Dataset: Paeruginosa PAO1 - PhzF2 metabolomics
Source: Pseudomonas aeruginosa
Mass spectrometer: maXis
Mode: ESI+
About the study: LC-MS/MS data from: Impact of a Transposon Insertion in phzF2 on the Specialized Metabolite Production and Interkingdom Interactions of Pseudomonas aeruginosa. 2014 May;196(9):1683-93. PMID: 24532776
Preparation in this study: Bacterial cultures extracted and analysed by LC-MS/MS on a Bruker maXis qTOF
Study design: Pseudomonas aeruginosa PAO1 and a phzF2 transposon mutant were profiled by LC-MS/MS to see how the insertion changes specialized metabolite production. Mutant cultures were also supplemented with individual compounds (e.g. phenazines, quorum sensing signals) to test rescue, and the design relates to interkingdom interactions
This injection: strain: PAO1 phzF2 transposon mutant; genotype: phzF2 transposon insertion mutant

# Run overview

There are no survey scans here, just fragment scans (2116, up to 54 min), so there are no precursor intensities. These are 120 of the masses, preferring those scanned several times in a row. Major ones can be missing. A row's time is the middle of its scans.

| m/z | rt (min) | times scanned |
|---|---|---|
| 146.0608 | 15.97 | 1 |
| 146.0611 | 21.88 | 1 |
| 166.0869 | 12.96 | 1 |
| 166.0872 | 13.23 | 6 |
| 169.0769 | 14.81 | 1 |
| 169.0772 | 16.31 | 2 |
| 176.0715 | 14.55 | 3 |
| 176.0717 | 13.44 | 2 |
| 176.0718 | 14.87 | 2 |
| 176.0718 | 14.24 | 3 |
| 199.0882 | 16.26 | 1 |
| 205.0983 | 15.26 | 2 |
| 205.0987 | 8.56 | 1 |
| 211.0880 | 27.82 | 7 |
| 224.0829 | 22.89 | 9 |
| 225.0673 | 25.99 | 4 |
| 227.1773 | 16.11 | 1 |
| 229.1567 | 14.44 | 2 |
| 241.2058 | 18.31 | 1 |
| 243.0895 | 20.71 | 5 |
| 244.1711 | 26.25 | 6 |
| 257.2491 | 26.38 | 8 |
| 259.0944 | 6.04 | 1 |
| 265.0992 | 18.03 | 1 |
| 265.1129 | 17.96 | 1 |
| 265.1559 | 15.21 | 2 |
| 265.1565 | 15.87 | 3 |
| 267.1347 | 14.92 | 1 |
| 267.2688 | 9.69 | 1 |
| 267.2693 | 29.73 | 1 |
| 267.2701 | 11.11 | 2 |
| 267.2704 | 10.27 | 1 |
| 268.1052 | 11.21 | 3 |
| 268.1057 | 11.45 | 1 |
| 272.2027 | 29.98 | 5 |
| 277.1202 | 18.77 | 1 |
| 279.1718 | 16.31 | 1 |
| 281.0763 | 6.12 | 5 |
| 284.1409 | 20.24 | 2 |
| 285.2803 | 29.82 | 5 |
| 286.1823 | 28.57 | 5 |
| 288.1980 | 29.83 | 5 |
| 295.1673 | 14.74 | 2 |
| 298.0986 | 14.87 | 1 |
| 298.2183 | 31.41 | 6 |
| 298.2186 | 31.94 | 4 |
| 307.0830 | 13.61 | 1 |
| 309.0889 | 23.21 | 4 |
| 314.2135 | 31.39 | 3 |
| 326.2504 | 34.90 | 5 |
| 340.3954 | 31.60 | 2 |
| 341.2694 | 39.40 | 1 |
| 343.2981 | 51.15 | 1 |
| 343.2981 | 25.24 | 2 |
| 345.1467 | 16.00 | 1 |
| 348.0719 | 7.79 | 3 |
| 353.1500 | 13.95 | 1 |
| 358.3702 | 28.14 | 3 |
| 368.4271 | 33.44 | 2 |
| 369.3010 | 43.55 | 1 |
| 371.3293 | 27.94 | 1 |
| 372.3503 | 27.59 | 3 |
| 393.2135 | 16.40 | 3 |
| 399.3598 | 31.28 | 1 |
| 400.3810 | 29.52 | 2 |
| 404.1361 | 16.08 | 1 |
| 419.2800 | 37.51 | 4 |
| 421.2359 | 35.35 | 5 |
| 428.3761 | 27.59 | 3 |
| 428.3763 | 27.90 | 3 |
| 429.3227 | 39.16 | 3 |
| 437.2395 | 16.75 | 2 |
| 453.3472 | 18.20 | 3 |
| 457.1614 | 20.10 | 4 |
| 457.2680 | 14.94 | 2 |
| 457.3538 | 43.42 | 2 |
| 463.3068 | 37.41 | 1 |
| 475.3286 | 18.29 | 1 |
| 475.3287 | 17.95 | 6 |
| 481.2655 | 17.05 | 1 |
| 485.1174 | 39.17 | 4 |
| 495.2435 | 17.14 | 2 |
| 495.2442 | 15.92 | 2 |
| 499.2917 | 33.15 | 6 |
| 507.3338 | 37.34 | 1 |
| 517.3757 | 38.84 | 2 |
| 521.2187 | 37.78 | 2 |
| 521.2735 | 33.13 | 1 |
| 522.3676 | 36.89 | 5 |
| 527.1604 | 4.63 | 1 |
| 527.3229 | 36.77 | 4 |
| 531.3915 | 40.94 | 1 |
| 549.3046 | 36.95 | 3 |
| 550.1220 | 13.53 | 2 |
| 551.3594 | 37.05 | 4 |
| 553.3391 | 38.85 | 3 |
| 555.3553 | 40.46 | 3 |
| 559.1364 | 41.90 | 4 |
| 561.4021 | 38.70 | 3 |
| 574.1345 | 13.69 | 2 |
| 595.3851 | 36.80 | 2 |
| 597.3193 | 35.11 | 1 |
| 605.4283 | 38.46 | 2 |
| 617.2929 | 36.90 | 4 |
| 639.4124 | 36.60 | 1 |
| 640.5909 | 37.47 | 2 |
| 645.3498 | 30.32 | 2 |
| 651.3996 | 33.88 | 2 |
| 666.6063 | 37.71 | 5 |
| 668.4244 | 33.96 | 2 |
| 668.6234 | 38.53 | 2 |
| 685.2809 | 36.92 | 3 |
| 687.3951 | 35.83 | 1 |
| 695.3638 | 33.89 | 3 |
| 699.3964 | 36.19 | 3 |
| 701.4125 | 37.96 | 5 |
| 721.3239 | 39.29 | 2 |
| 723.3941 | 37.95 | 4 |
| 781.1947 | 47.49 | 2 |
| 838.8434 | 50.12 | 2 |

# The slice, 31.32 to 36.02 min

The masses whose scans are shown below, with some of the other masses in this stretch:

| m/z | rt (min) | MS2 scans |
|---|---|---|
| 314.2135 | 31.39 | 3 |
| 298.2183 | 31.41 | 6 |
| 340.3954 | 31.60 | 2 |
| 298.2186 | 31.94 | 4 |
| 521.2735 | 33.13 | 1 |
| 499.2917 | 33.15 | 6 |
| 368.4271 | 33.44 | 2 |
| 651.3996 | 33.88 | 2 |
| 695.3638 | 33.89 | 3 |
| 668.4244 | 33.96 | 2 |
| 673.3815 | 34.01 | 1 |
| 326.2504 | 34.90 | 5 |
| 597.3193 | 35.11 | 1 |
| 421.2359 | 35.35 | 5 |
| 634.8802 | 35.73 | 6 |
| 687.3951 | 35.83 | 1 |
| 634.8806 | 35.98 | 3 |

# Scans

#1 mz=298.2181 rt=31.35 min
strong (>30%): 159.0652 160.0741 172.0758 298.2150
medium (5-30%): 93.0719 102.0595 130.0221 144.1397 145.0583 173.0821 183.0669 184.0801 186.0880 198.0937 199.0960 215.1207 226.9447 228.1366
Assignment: Ion formula C20H28NO+; adduct and structure open. A better scan would help confirm this.

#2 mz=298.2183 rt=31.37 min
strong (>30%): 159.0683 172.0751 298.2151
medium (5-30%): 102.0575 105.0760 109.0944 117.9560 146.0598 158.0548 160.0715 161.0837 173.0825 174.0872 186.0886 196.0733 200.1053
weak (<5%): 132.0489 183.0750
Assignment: Tentatively CCCCCCCCC=CCc1cc(=O)c2ccccc2[nH]1 or a related isomer (C20H27NO, [M+H]+). Estimated probability 0.50. Class: Quinolines and derivatives.
Annotated peaks:
298.2151 precursor
200.1053 C13H14NO+
172.0751 C11H10NO+
146.0598 C9H8NO+

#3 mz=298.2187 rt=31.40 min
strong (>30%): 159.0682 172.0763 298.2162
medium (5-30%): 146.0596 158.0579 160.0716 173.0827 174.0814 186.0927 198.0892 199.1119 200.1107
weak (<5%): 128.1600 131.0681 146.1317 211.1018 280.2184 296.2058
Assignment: Tentatively CCCCCCCCC=CCc1cc(=O)c2ccccc2[nH]1 or a related isomer (C20H27NO, [M+H]+). Estimated probability 0.51. Class: Quinolines and derivatives.
Annotated peaks:
298.2162 precursor
199.1119 C14H15O+
186.0927 C12H12NO+
172.0763 C11H10NO+
146.0596 C9H8NO+

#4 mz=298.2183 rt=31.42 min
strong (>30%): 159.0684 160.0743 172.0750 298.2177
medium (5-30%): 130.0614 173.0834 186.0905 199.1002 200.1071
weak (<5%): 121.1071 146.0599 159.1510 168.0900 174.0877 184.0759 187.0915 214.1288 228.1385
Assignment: Tentatively CCCCCCCCC=CCc1cc(=O)c2ccccc2[nH]1 or a related isomer (C20H27NO, [M+H]+). Estimated probability 0.50. Class: Quinolines and derivatives.
Annotated peaks:
298.2177 precursor
228.1385 C15H18NO+
200.1071 C13H14NO+
186.0905 C12H12NO+
184.0759 C12H10NO+
172.0750 C11H10NO+
146.0599 C9H8NO+

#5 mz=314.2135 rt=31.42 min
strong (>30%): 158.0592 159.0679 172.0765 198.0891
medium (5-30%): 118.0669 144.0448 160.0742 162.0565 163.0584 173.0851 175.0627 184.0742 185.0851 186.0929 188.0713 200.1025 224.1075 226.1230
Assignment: Likely formula C20H27NO2 ([M+H]+, ion C20H28NO2+). Estimated probability 0.89. Class: Quinolines and derivatives.
Annotated peaks:
226.1230 C15H16NO+
188.0713 C11H10NO2+
186.0929 C12H12NO+
172.0765 C11H10NO+
162.0565 C9H8NO2+
158.0592 C10H8NO+
144.0448 C9H6NO+

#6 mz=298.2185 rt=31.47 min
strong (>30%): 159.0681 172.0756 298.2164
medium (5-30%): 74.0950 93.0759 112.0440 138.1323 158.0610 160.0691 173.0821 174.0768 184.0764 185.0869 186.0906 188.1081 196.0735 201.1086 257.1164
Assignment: Tentatively CCCCCCCCC=CCc1cc(=O)c2ccccc2[nH]1 or a related isomer (C20H27NO, [M+H]+). Estimated probability 0.64. Class: Quinolines and derivatives.
Annotated peaks:
298.2164 precursor
188.1081 C12H14NO+
186.0906 C12H12NO+
184.0764 C12H10NO+
172.0756 C11H10NO+
158.0610 C10H8NO+
74.0950 C4H12N+
Possible structures for C20H27NO [M+H]+ (probability):
50% CCCCCCCCC=CCc1cc(=O)c2ccccc2[nH]1
6% 2-[(E)-dec-1-enyl]-1-methylquinolin-4-one, CCCCCCCCC=Cc1cc(=O)c2ccccc2n1C
4% 2-octyl-1-prop-1-enylquinolin-4-one, CC=Cn1c(CCCCCCCC)cc(=O)c2ccccc21
40% not listed

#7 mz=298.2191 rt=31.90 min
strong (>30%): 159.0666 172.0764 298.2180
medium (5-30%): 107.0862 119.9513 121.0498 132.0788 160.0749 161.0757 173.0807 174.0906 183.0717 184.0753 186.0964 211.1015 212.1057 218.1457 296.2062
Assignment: Ion formula probably C20H28NO+. A better scan would help confirm this. Estimated probability 0.86.
Annotated peaks:
298.2180 precursor
212.1057 C14H14NO+
184.0753 C12H10NO+
174.0906 C11H12NO+
172.0764 C11H10NO+
160.0749 C10H10NO+
107.0862 C8H11+

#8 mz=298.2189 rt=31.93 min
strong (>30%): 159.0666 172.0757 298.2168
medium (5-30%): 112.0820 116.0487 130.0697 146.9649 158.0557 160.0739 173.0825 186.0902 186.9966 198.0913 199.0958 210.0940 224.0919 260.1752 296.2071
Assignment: Ion formula probably C20H28NO+. A better scan would help confirm this. Estimated probability 0.86.
Annotated peaks:
298.2168 precursor
198.0913 C13H12NO+
186.0902 C12H12NO+
172.0757 C11H10NO+
116.0487 C8H6N+

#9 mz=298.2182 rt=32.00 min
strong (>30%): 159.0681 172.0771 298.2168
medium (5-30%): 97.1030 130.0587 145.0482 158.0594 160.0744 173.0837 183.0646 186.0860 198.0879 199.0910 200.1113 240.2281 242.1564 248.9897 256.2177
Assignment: Likely formula C20H27NO ([M+H]+, ion C20H28NO+). Estimated probability 0.80. Class: Quinolines and derivatives.
Annotated peaks:
242.1564 C16H20NO+
172.0771 C11H10NO+
158.0594 C10H8NO+
Possible structures for C20H27NO [M+H]+ (probability):
7% 2-[(Z)-dec-5-enyl]-1-methylquinolin-4-one, CCCCC=CCCCCc1cc(=O)c2ccccc2n1C
4% 2-[(Z)-undec-4-enyl]-1H-quinolin-4-one, CCCCCCC=CCCCc1cc(=O)c2ccccc2[nH]1
89% not listed

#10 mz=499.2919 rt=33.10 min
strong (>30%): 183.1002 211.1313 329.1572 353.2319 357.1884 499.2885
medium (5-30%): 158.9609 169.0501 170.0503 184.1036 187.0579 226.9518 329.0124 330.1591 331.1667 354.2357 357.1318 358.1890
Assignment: Tentatively CCCCCCCC(CC(=O)O)OC(=O)CC(CCCCC)OC1OC(C)C(O)C(O)C1O or a related isomer (C24H44O9, [M+Na]+). Estimated probability 0.52. Class: Fatty Acyls.
Annotated peaks:
499.2885 precursor
187.0579 C6H12NaO5+
169.0501 C8H9O4+
Possible structures for C24H44O9 [M+Na]+ (probability):
14% CCCCCCCC(CC(=O)O)OC(=O)CC(CCCCC)OC1OC(C)C(O)C(O)C1O
5% CCCCCCCC(CC(=O)OC(CCCCC)CC(=O)O)OC1OC(C)C(O)C(O)C1O (in silico)
81% not listed

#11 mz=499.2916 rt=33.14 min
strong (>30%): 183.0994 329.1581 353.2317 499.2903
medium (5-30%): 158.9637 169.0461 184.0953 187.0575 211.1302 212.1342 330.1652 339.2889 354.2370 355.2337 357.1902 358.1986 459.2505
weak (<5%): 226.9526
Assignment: Tentatively CCCCCCCC(CC(=O)O)OC(=O)CC(CCCCC)OC1OC(C)C(O)C(O)C1O or a related isomer (C24H44O9, [M+Na]+). Estimated probability 0.52. Class: Fatty Acyls.
Annotated peaks:
499.2903 precursor
211.1302 C10H20NaO3+
187.0575 C6H12NaO5+
183.0994 C8H16NaO3+
169.0461 C6H10NaO4+
Possible structures for C24H44O9 [M+Na]+ (probability):
14% CCCCCCCC(CC(=O)O)OC(=O)CC(CCCCC)OC1OC(C)C(O)C(O)C1O
5% CCCCCCCC(CC(=O)OC(CCCCC)CC(=O)O)OC1OC(C)C(O)C(O)C1O (in silico)
81% not listed

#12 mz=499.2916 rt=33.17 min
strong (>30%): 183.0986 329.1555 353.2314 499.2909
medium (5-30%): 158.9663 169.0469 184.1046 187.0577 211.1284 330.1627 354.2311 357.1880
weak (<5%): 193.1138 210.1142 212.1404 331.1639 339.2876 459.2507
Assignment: Tentatively CCCCCCCC(CC(=O)O)OC(=O)CC(CCCCC)OC1OC(C)C(O)C(O)C1O or a related isomer (C24H44O9, [M+Na]+). Estimated probability 0.52. Class: Fatty Acyls.
Annotated peaks:
499.2909 precursor
329.1555 C14H26NaO7+
187.0577 C6H12NaO5+
183.0986 C8H16NaO3+
169.0469 C6H10NaO4+
Possible structures for C24H44O9 [M+Na]+ (probability):
14% CCCCCCCC(CC(=O)O)OC(=O)CC(CCCCC)OC1OC(C)C(O)C(O)C1O
5% CCCCCCCC(CC(=O)OC(CCCCC)CC(=O)O)OC1OC(C)C(O)C(O)C1O (in silico)
81% not listed

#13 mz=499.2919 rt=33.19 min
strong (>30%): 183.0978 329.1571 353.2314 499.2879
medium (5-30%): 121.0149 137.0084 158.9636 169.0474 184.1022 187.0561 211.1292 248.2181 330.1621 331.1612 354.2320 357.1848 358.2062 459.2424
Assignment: Tentatively CCCCCCCC(CC(=O)O)OC(=O)CC(CCCCC)OC1OC(C)C(O)C(O)C1O or a related isomer (C24H44O9, [M+Na]+). Estimated probability 0.52. Class: Fatty Acyls.
Annotated peaks:
499.2879 precursor
211.1292 C10H20NaO3+
183.0978 C8H16NaO3+
169.0474 C6H10NaO4+
137.0084 C3H5O6+
Possible structures for C24H44O9 [M+Na]+ (probability):
14% CCCCCCCC(CC(=O)O)OC(=O)CC(CCCCC)OC1OC(C)C(O)C(O)C1O
5% CCCCCCCC(CC(=O)OC(CCCCC)CC(=O)O)OC1OC(C)C(O)C(O)C1O (in silico)
81% not listed

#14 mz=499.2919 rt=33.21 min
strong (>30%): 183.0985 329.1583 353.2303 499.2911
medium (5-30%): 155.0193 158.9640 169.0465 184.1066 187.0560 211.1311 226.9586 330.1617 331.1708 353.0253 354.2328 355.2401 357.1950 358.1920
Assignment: Tentatively CCCCCCCC(CC(=O)O)OC(=O)CC(CCCCC)OC1OC(C)C(O)C(O)C1O or a related isomer (C24H44O9, [M+Na]+). Estimated probability 0.52. Class: Fatty Acyls.
Annotated peaks:
499.2911 precursor
353.2303 C18H34NaO5+
331.1708 C14H28NaO7+
183.0985 C8H16NaO3+
169.0465 C6H10NaO4+
Possible structures for C24H44O9 [M+Na]+ (probability):
14% CCCCCCCC(CC(=O)O)OC(=O)CC(CCCCC)OC1OC(C)C(O)C(O)C1O
5% CCCCCCCC(CC(=O)OC(CCCCC)CC(=O)O)OC1OC(C)C(O)C(O)C1O (in silico)
81% not listed

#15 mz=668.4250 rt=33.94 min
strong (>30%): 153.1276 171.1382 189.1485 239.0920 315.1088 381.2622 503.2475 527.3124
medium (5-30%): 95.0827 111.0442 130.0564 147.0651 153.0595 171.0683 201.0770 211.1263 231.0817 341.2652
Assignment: Likely formula C32H58O13 ([M+NH4]+, ion C32H62NO13+). Estimated probability 0.87.
Annotated peaks:
315.1088 C14H19O8+
239.0920 C12H15O5+
231.0817 C17H11O+
201.0770 C9H13O5+
189.1485 C10H21O3+
171.1382 C10H19O2+
153.1276 C10H17O+
147.0651 C6H11O4+
111.0442 C6H7O2+
Possible structures for C32H58O13 [M+NH4]+ (probability):
47% Rha-Rha-C10-C10, CCCCCCCC(CC(=O)O)OC(=O)CC(CCCCCCC)OC1OC(C)C(O)C(O)C1OC1OC(C)C(O)C(O)C1O
12% CCCCCCCC(CC(=O)O)OC(=O)CC(CCCCCCC)OC1OC(C)C(O)C(OC2OC(C)C(O)C(O)C2O)C1O
41% not listed

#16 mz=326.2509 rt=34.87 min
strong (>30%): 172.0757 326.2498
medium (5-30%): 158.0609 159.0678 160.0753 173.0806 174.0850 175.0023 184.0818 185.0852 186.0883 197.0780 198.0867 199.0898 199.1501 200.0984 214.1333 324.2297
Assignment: Likely formula C22H31NO ([M+H]+, ion C22H32NO+). Estimated probability 0.76. Class: Quinolines and derivatives.
Annotated peaks:
326.2498 precursor
199.1501 C15H19+
172.0757 C11H10NO+
160.0753 C10H10NO+
158.0609 C10H8NO+
Possible structures for C22H31NO [M+H]+ (probability):
5% 2-[(E)-tridec-4-enyl]-1H-quinolin-4-one, CCCCCCCCC=CCCCc1cc(=O)c2ccccc2[nH]1
5% 3-[(E)-dodec-1-enyl]-2-methyl-1H-quinolin-4-one, CCCCCCCCCCC=Cc1c(C)[nH]c2ccccc2c1=O
5% 2-[(Z)-dodec-7-enyl]-1-methylquinolin-4-one, CCCCC=CCCCCCCc1cc(=O)c2ccccc2n1C
4% 2-[(Z)-dodec-5-enyl]-1-methylquinolin-4-one, CCCCCCC=CCCCCc1cc(=O)c2ccccc2n1C
81% not listed

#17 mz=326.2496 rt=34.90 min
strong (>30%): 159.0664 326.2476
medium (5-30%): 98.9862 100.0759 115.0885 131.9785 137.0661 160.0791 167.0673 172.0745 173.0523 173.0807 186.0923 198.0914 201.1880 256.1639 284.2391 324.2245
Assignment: Likely formula C22H31NO ([M+H]+, ion C22H32NO+). Estimated probability 0.78. Class: Quinolines and derivatives.
Annotated peaks:
326.2476 precursor
284.2391 C20H30N+
198.0914 C13H12NO+
186.0923 C12H12NO+
172.0745 C11H10NO+
100.0759 C5H10NO+
Possible structures for C22H31NO [M+H]+ (probability):
14% 2-[(Z)-dodec-7-enyl]-1-methylquinolin-4-one, CCCCC=CCCCCCCc1cc(=O)c2ccccc2n1C
12% 2-[(Z)-dodec-5-enyl]-1-methylquinolin-4-one, CCCCCCC=CCCCCc1cc(=O)c2ccccc2n1C
7% 3-[(E)-dodec-1-enyl]-2-methyl-1H-quinolin-4-one, CCCCCCCCCCC=Cc1c(C)[nH]c2ccccc2c1=O
4% 2-[(Z)-dodec-3-enyl]-1-methylquinolin-4-one, CCCCCCCCC=CCCc1cc(=O)c2ccccc2n1C
63% not listed

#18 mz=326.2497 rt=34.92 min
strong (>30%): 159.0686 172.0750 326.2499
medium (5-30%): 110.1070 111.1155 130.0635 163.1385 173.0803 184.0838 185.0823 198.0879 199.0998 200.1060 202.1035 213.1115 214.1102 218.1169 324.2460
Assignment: Ion formula C22H32NO+; adduct and structure open.

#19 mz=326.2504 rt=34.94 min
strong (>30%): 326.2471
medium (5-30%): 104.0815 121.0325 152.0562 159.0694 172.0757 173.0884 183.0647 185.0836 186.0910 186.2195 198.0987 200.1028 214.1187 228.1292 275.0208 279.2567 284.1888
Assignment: Ion formula probably C22H32NO+.

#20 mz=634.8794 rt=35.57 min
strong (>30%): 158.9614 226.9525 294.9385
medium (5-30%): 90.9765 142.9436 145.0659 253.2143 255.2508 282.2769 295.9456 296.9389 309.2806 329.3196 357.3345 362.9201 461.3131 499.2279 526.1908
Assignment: Likely salt cluster ion. A better scan would help confirm this. Estimated probability 0.77.

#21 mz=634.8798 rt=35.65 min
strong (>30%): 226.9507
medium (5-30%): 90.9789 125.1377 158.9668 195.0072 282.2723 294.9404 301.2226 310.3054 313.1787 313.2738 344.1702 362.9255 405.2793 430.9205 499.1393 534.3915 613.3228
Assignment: Likely salt cluster ion. A better scan would help confirm this. Estimated probability 0.78.

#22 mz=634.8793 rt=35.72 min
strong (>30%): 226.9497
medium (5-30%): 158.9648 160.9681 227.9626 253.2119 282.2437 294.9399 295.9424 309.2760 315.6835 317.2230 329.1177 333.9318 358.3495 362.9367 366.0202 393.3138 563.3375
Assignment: Likely salt cluster ion. A better scan would help confirm this. Estimated probability 0.78.

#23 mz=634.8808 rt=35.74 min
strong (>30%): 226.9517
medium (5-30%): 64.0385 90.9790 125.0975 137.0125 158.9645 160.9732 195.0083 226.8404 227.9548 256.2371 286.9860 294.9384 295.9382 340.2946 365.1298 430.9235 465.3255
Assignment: Likely salt cluster ion. A better scan would help confirm this. Estimated probability 0.78.

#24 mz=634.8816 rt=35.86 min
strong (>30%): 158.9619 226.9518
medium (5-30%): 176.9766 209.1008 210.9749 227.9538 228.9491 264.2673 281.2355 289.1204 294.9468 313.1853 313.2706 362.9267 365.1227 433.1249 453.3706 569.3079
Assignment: Likely inorganic or metal-containing ion. A better scan would help confirm this. Estimated probability 0.78.

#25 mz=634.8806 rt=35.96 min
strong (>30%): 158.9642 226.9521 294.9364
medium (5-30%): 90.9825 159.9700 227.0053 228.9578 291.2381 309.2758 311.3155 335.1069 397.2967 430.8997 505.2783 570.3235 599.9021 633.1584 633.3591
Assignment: Likely salt cluster ion. A better scan would help confirm this. Estimated probability 0.78.

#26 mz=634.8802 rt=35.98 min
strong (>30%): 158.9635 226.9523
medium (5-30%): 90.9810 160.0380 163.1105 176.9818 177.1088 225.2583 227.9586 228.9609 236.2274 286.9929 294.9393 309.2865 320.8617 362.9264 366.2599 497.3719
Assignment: Likely salt cluster ion. A better scan would help confirm this. Estimated probability 0.77.

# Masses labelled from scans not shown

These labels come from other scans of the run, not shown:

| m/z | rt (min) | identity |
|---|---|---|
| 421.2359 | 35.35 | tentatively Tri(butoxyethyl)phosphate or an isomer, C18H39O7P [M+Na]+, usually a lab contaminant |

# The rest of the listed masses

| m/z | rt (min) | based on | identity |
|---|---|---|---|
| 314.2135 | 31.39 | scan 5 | probably C20H27NO2 [M+H]+ |
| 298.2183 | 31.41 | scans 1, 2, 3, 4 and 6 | tentatively CCCCCCCCC=CCc1cc(=O)c2ccccc2[nH]1 or an isomer, C20H27NO [M+H]+ |
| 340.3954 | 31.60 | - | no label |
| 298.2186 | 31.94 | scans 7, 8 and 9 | probably C20H27NO [M+H]+ |
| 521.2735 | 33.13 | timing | probably [M+2Na-H]+ of the molecule that gives 499.2917 (C24H44O9) |
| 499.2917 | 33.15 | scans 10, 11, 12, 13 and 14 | tentatively CCCCCCCC(CC(=O)O)OC(=O)CC(CCCCC)OC1OC(C)C(O)C(O)C1O or an isomer, C24H44O9 [M+Na]+ |
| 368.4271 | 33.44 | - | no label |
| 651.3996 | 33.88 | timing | probably [M+H]+ of the molecule that gives 668.4244 (C32H58O13) |
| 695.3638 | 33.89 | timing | probably [M+2Na-H]+ of the molecule that gives 668.4244 (C32H58O13) |
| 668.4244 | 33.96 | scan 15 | probably C32H58O13 [M+NH4]+ |
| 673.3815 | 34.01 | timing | probably [M+Na]+ of the molecule that gives 668.4244 (C32H58O13) |
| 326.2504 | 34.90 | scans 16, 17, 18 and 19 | probably C22H31NO [M+H]+ |
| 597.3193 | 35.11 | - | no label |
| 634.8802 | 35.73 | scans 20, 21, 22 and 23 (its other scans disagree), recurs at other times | probably a salt cluster ion (perhaps background, or a peak's tail) |
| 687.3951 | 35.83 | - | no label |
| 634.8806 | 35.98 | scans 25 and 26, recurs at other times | probably a salt cluster ion (perhaps background, or a peak's tail) |

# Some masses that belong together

- At 33.15 min, 2 masses probably come from one molecule, tentatively CCCCCCCC(CC(=O)O)OC(=O)CC(CCCCC)OC1OC(C)C(O)C(O)C1O or an isomer (C24H44O9): 499.2917 [M+Na]+ and 521.2735 [M+2Na-H]+.
- At 33.96 min, 4 masses probably come from one molecule, C32H58O13: 668.4244 [M+NH4]+, 651.3996 [M+H]+, 673.3815 [M+Na]+ and 695.3638 [M+2Na-H]+.